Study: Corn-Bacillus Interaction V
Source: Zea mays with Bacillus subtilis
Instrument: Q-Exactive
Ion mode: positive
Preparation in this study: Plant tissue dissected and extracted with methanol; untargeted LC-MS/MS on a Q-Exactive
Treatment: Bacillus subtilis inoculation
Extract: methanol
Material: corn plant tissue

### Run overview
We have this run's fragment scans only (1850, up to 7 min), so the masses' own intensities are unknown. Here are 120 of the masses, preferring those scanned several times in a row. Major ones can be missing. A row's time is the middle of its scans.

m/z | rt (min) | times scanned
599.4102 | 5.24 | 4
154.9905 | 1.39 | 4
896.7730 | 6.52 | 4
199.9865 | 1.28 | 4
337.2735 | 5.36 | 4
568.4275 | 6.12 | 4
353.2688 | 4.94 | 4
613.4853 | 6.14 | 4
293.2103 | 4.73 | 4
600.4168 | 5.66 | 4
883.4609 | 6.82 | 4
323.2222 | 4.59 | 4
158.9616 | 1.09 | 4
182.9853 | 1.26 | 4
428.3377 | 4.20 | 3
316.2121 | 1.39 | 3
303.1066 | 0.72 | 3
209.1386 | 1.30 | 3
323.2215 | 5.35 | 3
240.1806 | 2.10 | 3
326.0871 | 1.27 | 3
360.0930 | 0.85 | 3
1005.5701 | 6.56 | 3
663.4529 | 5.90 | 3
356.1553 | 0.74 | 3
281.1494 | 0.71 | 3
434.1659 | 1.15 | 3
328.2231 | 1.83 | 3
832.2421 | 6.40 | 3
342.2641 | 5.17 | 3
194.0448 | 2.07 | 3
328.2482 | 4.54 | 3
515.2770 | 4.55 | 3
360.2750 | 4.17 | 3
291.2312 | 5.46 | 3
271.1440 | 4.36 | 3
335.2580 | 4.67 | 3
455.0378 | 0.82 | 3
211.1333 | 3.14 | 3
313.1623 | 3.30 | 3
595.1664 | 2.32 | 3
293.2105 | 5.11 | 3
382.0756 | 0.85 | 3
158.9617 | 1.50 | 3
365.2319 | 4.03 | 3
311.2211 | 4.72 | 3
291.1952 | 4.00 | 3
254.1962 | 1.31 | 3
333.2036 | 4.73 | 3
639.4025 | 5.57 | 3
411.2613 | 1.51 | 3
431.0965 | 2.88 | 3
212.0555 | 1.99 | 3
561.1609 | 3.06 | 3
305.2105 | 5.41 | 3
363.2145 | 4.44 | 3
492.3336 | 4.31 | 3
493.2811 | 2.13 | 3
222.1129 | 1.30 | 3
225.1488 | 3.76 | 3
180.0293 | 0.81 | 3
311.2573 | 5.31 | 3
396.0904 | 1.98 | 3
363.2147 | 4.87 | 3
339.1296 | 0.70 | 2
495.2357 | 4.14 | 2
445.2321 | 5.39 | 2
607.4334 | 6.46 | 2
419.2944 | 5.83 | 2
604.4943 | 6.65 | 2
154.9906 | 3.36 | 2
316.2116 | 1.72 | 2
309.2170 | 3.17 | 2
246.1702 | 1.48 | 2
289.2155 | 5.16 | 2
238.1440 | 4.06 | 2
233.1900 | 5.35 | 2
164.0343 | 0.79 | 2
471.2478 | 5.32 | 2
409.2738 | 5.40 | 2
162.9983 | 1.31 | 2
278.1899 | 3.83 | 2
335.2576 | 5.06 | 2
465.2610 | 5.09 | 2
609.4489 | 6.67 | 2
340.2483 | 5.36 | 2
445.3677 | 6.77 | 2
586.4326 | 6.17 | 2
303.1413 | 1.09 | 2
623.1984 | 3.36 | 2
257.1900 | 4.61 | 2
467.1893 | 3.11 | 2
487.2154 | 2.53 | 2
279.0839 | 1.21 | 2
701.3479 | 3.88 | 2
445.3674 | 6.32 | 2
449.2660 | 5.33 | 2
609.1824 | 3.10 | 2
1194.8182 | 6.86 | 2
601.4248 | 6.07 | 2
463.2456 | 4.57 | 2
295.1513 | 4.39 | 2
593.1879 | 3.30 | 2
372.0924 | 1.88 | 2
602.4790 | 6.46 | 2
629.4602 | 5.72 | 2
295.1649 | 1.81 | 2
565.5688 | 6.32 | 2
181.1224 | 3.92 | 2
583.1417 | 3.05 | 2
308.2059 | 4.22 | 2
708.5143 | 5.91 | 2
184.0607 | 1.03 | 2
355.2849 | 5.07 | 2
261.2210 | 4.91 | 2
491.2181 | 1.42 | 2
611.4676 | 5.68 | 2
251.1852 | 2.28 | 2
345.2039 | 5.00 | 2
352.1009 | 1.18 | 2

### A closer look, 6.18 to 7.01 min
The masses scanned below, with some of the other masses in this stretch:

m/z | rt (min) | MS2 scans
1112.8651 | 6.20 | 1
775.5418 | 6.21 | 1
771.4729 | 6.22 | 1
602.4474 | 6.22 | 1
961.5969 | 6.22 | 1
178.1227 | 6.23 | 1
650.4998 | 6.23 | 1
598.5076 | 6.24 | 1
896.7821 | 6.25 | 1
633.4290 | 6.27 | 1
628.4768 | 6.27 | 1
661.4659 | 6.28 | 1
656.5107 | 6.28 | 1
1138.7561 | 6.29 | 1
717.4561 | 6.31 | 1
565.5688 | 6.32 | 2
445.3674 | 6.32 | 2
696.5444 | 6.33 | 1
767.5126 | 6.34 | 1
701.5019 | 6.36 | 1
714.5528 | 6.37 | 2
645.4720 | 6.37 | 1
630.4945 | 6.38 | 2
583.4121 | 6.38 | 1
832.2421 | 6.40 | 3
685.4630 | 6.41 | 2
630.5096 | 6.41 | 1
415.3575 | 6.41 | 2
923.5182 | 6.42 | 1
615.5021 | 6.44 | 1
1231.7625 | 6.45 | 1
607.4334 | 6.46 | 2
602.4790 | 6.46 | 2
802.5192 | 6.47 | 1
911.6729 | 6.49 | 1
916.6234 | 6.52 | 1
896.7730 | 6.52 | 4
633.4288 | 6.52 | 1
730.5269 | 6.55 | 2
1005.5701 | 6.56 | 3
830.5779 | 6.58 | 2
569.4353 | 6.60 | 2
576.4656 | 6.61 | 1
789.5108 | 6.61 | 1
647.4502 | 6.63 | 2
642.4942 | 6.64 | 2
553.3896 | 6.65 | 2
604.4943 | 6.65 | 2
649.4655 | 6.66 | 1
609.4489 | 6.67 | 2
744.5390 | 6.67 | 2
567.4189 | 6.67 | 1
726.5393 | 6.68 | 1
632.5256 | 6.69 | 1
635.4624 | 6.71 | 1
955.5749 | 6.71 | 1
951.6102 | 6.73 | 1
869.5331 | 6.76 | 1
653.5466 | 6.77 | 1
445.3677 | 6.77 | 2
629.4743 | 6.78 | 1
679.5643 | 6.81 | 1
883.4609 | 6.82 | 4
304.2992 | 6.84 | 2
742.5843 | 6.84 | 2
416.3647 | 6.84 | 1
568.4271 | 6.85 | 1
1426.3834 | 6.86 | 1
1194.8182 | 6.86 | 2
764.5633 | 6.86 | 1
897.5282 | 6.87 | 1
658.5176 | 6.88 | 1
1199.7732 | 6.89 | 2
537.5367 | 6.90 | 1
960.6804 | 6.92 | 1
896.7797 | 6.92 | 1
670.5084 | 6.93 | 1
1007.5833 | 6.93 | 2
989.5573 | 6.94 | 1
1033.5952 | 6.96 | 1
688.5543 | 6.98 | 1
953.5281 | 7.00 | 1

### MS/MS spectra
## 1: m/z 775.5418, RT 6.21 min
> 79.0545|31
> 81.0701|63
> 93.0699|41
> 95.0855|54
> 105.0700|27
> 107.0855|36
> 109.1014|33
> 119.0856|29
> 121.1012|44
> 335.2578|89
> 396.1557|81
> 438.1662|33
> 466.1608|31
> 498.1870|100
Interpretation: Fragments with one fitting formula: 121.1012 C9H13+, 119.0856 C9H11+, 109.1014 C8H13+, 107.0855 C8H11+, 105.0700 C8H9+, 95.0855 C7H11+, 93.0699 C7H9+, 81.0701 C6H9+, 79.0545 C6H7+.

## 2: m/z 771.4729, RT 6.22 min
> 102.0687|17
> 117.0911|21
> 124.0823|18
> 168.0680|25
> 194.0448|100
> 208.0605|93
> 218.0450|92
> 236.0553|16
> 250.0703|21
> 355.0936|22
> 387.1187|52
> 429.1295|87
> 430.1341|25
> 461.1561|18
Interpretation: Unassigned.

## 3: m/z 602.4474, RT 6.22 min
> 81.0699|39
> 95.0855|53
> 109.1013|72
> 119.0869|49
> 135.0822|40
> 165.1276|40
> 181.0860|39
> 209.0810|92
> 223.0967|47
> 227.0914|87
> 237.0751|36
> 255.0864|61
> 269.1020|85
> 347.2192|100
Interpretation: Fragments with one fitting formula: 165.1276 C11H17O+, 109.1013 C8H13+, 95.0855 C7H11+, 81.0699 C6H9+.

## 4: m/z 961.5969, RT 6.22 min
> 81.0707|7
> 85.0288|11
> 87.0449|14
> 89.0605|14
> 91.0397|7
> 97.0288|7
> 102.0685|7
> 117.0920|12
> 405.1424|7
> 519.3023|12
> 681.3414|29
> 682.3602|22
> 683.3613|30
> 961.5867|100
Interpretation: Fragments with one fitting formula: 117.0920 C6H13O2+, 97.0288 C5H5O2+, 91.0397 C3H7O3+, 89.0605 C4H9O2+, 87.0449 C4H7O2+, 85.0288 C4H5O2+, 81.0707 C6H9+.

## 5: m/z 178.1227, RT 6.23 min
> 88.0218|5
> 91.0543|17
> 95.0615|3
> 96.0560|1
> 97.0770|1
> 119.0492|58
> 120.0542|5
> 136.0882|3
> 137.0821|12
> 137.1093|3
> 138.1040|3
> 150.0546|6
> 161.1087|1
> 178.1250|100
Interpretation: Tentative formulas, best first: C11H16NO+, score 0.36. Losses from the precursor: C3H9N to 119.0492. Fragments with one fitting formula: 91.0543 C7H7+.

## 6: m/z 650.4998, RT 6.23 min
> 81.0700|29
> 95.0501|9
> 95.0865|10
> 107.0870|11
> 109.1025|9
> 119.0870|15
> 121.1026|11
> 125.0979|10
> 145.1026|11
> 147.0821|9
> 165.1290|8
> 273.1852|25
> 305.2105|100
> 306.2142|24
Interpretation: Likely formula C38H64O7 ([M+NH4]+, ion C38H68NO7+). (p = 0.76).
Fragment ions:
- 81.0700 C6H9+
- 95.0501 C6H7O+
- 95.0865 C7H11+
- 273.1852 C18H25O2+
- 305.2105 C19H29O3+

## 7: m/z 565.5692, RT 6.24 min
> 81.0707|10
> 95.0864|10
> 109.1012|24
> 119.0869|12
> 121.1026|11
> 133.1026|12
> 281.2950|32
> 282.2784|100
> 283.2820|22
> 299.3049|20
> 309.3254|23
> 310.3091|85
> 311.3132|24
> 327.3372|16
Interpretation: Likely N-[2-(hexadecanoylamino)ethyl]octadecanamide, CCCCCCCCCCCCCCCCCC(=O)NCCNC(=O)CCCCCCCCCCCCCCC or a close isomer (C36H72N2O2, [M+H]+). (p = 0.70).
Fragment ions:
- 81.0707 C6H9+
- 95.0864 C7H11+
- 109.1012 C8H13+
- 281.2950 C18H37N2+
- 282.2784 C18H36NO+
- 299.3049 C18H39N2O+
- 309.3254 C20H41N2+
- 310.3091 C20H40NO+
- 327.3372 C20H43N2O+

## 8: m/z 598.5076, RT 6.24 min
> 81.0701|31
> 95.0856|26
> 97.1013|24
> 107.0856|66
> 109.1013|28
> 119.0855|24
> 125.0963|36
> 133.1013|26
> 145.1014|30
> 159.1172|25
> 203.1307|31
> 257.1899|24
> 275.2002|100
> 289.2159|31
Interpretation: Tentative composition C35H68NO6+. This ion alone may not settle the call. (p = 0.54).
Fragment ions:
- 81.0701 C6H9+
- 95.0856 C7H11+
- 97.1013 C7H13+
- 107.0856 C8H11+
- 109.1013 C8H13+
- 119.0855 C9H11+
- 125.0963 C8H13O+
- 133.1013 C10H13+
- 145.1014 C11H13+
- 159.1172 C12H15+
- 203.1307 C13H17NO+•
- 257.1899 C18H25O+
- 275.2002 C18H27O2+
- 289.2159 C19H29O2+

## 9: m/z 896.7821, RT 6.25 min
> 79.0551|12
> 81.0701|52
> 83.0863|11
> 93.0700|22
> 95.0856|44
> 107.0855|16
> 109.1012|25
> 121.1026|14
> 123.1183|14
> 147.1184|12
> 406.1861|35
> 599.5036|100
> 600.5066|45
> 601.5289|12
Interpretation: Fragments with one fitting formula: 109.1012 C8H13+, 107.0855 C8H11+, 95.0856 C7H11+, 93.0700 C7H9+, 83.0863 C6H11+, 81.0701 C6H9+, 79.0551 C6H7+.

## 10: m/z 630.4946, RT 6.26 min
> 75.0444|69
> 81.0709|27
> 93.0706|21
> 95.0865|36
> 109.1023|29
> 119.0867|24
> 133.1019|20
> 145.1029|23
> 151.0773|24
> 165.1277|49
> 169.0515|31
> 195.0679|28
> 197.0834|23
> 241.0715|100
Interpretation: Tentative composition C35H68NO8+. A better scan would help confirm this. (p = 0.79).
Fragment ions:
- 75.0444 C3H7O2+
- 81.0709 C6H9+
- 93.0706 C7H9+
- 95.0865 C7H11+
- 133.1019 C10H13+
- 165.1277 C11H17O+
- 169.0515 C11H7NO+•
- 195.0679 C13H9NO+•
- 197.0834 C13H11NO+•
- 241.0715 C11H13O6+

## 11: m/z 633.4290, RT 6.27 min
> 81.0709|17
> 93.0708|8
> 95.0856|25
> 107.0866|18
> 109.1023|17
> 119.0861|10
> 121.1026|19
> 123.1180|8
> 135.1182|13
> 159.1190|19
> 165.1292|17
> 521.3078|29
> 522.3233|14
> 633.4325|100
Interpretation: Fragments with one fitting formula: 119.0861 C9H11+, 95.0856 C7H11+, 93.0708 C7H9+.

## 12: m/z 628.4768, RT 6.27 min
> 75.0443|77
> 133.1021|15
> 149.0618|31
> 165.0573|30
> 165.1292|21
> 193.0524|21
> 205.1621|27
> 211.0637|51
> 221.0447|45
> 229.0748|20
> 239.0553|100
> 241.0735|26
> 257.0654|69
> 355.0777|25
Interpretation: Tentative composition C35H66NO8+. A better scan would help confirm this. (p = 0.58).
Fragment ions:
- 75.0443 C3H7O2+
- 133.1021 C10H13+
- 165.0573 C12H7N+•
- 193.0524 C13H7NO+•
- 211.0637 C13H9NO2+•
- 221.0447 C11H9O5+
- 239.0553 C11H11O6+
- 257.0654 C11H13O7+

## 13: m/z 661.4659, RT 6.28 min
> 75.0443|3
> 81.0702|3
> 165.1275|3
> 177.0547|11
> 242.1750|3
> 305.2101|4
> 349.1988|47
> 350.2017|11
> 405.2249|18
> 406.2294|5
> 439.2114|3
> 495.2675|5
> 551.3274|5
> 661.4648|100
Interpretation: Tentative composition C37H66NaO8+. (p = 0.68).
Ranked candidates for C37H66O8 [M+Na]+:
- CCCCCCCCCCCCCCCC(=O)OCC(O)COC(=O)CC=CCC1C(O)CC(O)C1C=CC(O)CCCCC (0.23)
- CCCCCC(O)C=CC1C(O)CC(O)C1CC=CCC(=O)OCC(O)COC(=O)CCCCCCCCCCCCC(C)C (0.13)
- other (0.64)
Fragment ions:
- 75.0443 C3H7O2+
- 81.0702 C6H9+
- 165.1275 C11H17O+
- 177.0547 C10H9O3+
- 349.1988 C18H30NaO5+
- 405.2249 C21H34NaO6+
- 661.4648 precursor

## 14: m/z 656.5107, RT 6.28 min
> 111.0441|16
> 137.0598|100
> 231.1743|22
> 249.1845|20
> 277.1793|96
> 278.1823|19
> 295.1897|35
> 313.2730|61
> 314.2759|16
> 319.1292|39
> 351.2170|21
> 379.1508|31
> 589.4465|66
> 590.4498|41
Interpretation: Likely formula C37H66O8 ([M+NH4]+, ion C37H70NO8+). (p = 0.81).
Fragment ions:
- 111.0441 C6H7O2+
- 137.0598 C8H9O2+
- 231.1743 C16H23O+
- 249.1845 C16H25O2+
- 277.1793 C17H25O3+
- 295.1897 C17H27O4+
- 313.2730 C19H37O3+
- 351.2170 C20H31O5+
- 589.4465 C36H61O6+

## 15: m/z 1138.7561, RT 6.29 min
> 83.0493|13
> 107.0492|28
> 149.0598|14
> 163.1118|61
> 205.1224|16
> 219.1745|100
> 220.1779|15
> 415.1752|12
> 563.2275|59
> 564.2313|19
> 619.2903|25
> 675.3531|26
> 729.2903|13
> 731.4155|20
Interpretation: Tentative composition C69H104NO12+. (p = 0.55).
Ranked candidates for C69H100O12 [M+NH4]+:
- CC(C)(C)c1cc(CCC(=O)OC(OC(=O)CCc2cc(C(C)(C)C)c(O)c(C(C)(C)C)c2)(OC(=O)CCc2cc(C(C)(C)C)c(O)c(C(C)(C)C)c2)OC(=O)CCc2cc(C(C)(C)C)c(O)c(C(C)(C)C)c2)cc(C(C)(C)C)c1O (0.11)
- CC(C)(C)c1cc(CCC(=O)OCC(COC(=O)CCc2cc(C(C)(C)C)c(O)c(C(C)(C)C)c2)(COC(=O)CCc2cc(C(C)(C)C)c(O)c(C(C)(C)C)c2)COC(=O)CCc2cc(C(C)(C)C)c(O)c(C(C)(C)C)c2)ccc1O (0.09)
- other (0.80)
Fragment ions:
- 83.0493 C5H7O+
- 107.0492 C7H7O+
- 149.0598 C9H9O2+
- 163.1118 C11H15O+
- 205.1224 C13H17O2+
- 219.1745 C15H23O+
- 415.1752 C23H27O7+
- 675.3531 C40H51O9+
- 729.2903 C41H45O12+
- 731.4155 C44H59O9+

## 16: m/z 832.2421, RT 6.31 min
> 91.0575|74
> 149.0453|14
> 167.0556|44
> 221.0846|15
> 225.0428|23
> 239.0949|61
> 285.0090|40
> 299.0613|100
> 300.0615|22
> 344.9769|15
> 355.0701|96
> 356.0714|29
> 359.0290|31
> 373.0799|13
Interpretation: Likely siloxane background ion. (p = 0.95)

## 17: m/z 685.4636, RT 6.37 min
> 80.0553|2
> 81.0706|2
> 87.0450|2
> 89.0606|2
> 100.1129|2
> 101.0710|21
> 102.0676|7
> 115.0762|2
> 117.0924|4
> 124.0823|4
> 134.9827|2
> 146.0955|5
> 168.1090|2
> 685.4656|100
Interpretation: Fragments with one fitting formula: 146.0955 C10H12N+, 115.0762 C6H11O2+, 101.0710 C4H9N2O+, 100.1129 C6H14N+, 89.0606 C4H9O2+, 87.0450 C4H7O2+, 81.0706 C6H9+.

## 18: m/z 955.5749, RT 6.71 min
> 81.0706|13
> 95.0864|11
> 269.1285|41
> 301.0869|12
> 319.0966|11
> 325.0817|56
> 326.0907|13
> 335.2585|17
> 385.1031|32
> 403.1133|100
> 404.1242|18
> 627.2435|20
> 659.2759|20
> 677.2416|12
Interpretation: Fragments with one fitting formula: 95.0864 C7H11+, 81.0706 C6H9+.

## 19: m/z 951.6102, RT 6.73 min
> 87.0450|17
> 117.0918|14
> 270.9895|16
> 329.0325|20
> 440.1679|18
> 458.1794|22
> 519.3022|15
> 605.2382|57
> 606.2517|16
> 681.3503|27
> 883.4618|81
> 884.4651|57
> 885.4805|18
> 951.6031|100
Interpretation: Fragments with one fitting formula: 117.0918 C6H13O2+, 87.0450 C4H7O2+.

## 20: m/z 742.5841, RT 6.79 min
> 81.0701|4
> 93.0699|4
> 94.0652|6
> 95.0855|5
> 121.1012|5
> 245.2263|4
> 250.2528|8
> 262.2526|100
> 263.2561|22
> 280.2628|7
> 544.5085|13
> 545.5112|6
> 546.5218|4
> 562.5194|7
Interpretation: Lipid HexCer 36:2;O3 (C42H79NO9, [M+H]+); chains and positions are not fixed. (p = 0.97).
Fragment ions:
- 81.0701 C6H9+
- 93.0699 C7H9+
- 94.0652 C6H8N+
- 95.0855 C7H11+
- 121.1012 C9H13+
- 245.2263 C18H29+
- 250.2528 C17H32N+
- 262.2526 C18H32N+
- 280.2628 C18H34NO+
- 544.5085 C36H66NO2+
- 562.5194 C36H68NO3+

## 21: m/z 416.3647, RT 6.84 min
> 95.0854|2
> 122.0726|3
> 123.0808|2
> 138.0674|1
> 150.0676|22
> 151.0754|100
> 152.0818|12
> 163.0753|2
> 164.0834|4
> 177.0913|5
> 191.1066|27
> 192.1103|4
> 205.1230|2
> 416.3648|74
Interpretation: Tentative formulas, best first: C24H51NO2P+, score 0.08.

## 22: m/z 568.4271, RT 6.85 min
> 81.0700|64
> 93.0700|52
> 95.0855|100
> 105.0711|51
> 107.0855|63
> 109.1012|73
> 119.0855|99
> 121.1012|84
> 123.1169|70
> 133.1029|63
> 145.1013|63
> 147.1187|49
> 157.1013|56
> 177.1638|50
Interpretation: Fragments with one fitting formula: 157.1013 C12H13+, 145.1013 C11H13+, 123.1169 C9H15+, 121.1012 C9H13+, 119.0855 C9H11+, 109.1012 C8H13+, 107.0855 C8H11+, 95.0855 C7H11+, 93.0700 C7H9+, 81.0700 C6H9+.

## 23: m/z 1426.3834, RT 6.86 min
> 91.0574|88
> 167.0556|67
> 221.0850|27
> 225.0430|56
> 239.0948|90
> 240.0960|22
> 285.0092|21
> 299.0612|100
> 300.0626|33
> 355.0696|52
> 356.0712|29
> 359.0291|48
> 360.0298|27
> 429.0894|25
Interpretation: Likely siloxane background ion. (p = 0.95)

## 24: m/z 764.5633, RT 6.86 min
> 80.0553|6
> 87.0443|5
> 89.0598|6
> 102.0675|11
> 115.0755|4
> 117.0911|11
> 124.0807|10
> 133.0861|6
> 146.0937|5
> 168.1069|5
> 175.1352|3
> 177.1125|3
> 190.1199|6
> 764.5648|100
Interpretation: Appears at about the same time as scan 20, and together they fit one molecule, C42H79NO9, as [M+H]+ there and [M+Na]+ here. A weak lead: HexCer 36:2;O3, C42H79NO9, [M+Na]+. A better scan would help confirm this. (p = 0.68).
Fragment ions:
- 87.0443 C4H7O2+
- 115.0755 C6H11O2+
- 117.0911 C6H13O2+
- 146.0937 C8H13NNa+
- 175.1352 C12H17N+•
- 190.1199 C10H17NNaO+
- 764.5648 precursor

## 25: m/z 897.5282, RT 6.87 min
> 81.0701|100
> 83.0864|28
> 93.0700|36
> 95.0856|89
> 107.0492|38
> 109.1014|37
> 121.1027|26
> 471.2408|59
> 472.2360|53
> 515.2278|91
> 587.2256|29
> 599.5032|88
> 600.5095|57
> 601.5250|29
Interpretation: Fragments with one fitting formula: 109.1014 C8H13+, 95.0856 C7H11+, 93.0700 C7H9+, 83.0864 C6H11+, 81.0701 C6H9+.

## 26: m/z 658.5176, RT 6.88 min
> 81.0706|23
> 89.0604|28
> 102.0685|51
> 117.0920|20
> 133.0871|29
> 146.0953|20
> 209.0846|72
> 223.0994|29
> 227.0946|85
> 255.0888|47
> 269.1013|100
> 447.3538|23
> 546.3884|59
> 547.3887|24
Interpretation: Fragments with one fitting formula: 89.0604 C4H9O2+, 81.0706 C6H9+.

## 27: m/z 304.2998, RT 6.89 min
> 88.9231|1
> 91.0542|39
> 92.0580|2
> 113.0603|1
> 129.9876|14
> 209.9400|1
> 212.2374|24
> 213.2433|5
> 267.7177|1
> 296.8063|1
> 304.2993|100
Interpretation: Likely Benzododecinium, CCCCCCCCCCCC[N+](C)(C)Cc1ccccc1 or a close isomer (C21H38N, [M]+). A better scan would help confirm this. (p = 0.90).
Fragment ions:
- 91.0542 C7H7+
- 212.2374 C14H30N+
- 304.2993 precursor

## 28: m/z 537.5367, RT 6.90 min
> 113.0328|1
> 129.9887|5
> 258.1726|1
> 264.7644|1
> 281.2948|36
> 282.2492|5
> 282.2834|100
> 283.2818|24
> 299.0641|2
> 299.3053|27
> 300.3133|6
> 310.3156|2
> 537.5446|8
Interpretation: Composition C34H69N2O2+; not identified further. A better scan would help confirm this. Some main peaks are unassigned, so the spectrum may be mixed.

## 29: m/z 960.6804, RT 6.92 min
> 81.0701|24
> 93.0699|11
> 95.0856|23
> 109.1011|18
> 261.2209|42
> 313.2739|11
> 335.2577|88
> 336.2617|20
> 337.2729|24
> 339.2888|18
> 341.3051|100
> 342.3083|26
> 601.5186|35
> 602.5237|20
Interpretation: Fragments with one fitting formula: 109.1011 C8H13+, 95.0856 C7H11+, 93.0699 C7H9+, 81.0701 C6H9+.

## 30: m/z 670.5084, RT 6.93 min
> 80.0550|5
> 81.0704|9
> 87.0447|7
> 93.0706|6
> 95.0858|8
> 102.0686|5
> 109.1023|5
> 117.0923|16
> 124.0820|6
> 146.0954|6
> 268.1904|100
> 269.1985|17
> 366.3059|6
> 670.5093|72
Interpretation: Fragments with one fitting formula: 95.0858 C7H11+, 93.0706 C7H9+, 87.0447 C4H7O2+, 81.0704 C6H9+.

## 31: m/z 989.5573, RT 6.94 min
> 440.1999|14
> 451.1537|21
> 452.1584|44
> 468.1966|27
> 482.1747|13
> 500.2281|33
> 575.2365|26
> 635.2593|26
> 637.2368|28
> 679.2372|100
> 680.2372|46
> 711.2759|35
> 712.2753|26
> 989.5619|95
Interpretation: Not annotated.

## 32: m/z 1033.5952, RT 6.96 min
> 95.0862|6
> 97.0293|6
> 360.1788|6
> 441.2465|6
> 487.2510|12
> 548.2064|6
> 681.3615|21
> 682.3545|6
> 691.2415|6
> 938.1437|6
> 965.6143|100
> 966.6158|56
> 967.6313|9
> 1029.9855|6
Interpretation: Fragments with one fitting formula: 97.0293 C5H5O2+, 95.0862 C7H11+.

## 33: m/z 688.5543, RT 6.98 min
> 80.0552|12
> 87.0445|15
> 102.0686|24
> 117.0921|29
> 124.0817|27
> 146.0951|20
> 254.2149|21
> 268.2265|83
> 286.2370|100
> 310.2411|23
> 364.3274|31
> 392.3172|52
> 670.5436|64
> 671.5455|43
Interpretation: Losses from the precursor: H2O to 670.5436. Fragments with one fitting formula: 87.0445 C4H7O2+.

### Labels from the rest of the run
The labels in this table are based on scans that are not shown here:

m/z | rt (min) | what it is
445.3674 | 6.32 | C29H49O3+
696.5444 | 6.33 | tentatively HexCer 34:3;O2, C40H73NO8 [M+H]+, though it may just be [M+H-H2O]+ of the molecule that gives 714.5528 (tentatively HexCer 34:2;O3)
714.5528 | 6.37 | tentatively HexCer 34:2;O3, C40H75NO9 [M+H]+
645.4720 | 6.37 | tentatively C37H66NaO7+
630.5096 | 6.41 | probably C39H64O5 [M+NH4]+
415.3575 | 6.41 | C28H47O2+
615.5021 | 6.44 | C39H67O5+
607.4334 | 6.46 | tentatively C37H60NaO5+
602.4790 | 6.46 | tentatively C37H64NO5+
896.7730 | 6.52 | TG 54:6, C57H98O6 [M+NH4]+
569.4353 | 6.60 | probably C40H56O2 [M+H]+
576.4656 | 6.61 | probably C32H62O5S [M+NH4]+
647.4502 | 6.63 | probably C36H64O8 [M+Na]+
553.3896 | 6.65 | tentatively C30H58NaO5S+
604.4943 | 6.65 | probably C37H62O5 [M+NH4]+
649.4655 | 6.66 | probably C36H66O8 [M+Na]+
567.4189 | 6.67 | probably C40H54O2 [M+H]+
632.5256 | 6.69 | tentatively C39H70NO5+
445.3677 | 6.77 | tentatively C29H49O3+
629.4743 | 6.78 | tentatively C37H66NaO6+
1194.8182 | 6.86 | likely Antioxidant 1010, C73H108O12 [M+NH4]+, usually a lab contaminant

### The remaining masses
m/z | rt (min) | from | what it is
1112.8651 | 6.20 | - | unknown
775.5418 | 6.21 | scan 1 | unknown
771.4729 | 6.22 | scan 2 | unknown
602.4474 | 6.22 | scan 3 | unknown
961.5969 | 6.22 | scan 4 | unknown
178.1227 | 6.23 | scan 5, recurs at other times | unknown (perhaps background, or a peak's tail)
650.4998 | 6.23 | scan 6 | probably C38H64O7 [M+NH4]+
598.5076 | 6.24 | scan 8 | tentatively C35H68NO6+
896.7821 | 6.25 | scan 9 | unknown
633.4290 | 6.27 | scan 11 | unknown
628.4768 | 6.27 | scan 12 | tentatively C35H66NO8+
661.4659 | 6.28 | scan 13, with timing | probably [M+Na]+ of the molecule that gives 656.5107 (C37H66O8)
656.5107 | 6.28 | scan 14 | probably C37H66O8 [M+NH4]+
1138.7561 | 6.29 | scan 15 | tentatively C69H104NO12+
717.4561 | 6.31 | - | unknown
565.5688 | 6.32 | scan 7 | likely N-[2-(hexadecanoylamino)ethyl]octadecanamide or an isomer, C36H72N2O2 [M+H]+, usually a lab contaminant
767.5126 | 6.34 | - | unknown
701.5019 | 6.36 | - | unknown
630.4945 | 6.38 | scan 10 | tentatively C35H68NO8+
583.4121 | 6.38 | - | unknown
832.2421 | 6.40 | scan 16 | probably a siloxane background ion
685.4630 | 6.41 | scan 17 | unknown
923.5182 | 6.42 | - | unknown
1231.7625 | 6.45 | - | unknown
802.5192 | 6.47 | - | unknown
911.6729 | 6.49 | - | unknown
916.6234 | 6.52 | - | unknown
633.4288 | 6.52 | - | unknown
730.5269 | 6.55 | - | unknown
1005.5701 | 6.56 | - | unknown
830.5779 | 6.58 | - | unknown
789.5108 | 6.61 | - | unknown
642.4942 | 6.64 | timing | probably [M+NH4]+ of the molecule that gives 647.4502 (C36H64O8)
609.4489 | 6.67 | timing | probably [M+Na]+ of the molecule that gives 604.4943 (C37H62O5)
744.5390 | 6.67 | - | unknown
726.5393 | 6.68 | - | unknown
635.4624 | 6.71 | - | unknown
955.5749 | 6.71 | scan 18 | unknown
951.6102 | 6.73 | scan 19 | unknown
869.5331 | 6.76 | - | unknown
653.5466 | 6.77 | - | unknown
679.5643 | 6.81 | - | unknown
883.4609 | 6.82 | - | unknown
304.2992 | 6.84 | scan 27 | likely Benzododecinium or an isomer, C21H38N [M]+, usually a lab contaminant
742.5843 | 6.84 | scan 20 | HexCer 36:2;O3, C42H79NO9 [M+H]+
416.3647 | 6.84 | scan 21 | unknown
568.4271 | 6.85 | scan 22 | unknown
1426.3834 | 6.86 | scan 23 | probably a siloxane background ion
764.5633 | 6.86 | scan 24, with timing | probably [M+Na]+ of the molecule that gives 742.5843 (HexCer 36:2;O3)
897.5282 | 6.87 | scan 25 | unknown
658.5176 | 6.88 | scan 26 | unknown
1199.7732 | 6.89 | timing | probably [M+Na]+ of the molecule that gives 1194.8182 (likely Antioxidant 1010), usually a lab contaminant
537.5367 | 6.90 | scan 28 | probably C34H69N2O2+ (the spectrum may be mixed)
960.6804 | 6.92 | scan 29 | unknown
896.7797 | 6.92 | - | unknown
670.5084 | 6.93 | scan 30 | unknown
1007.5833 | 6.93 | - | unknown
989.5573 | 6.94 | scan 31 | unknown
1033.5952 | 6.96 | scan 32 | unknown
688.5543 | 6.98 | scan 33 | unknown
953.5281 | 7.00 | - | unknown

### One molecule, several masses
- At 6.28 min, 2 masses probably come from one molecule, C37H66O8: 656.5107 [M+NH4]+ and 661.4659 [M+Na]+.
- At 6.63 min, 2 masses probably come from one molecule, C36H64O8: 647.4502 [M+Na]+ and 642.4942 [M+NH4]+.
- At 6.65 min, 2 masses probably come from one molecule, C37H62O5: 604.4943 [M+NH4]+ and 609.4489 [M+Na]+.
- At 6.84 min, 2 masses probably come from one molecule, HexCer 36:2;O3 (C42H79NO9): 742.5843 [M+H]+ and 764.5633 [M+Na]+.
- At 6.86 min, 2 masses probably come from one molecule, likely Antioxidant 1010 (C73H108O12), usually a lab contaminant: 1194.8182 [M+NH4]+ and 1199.7732 [M+Na]+.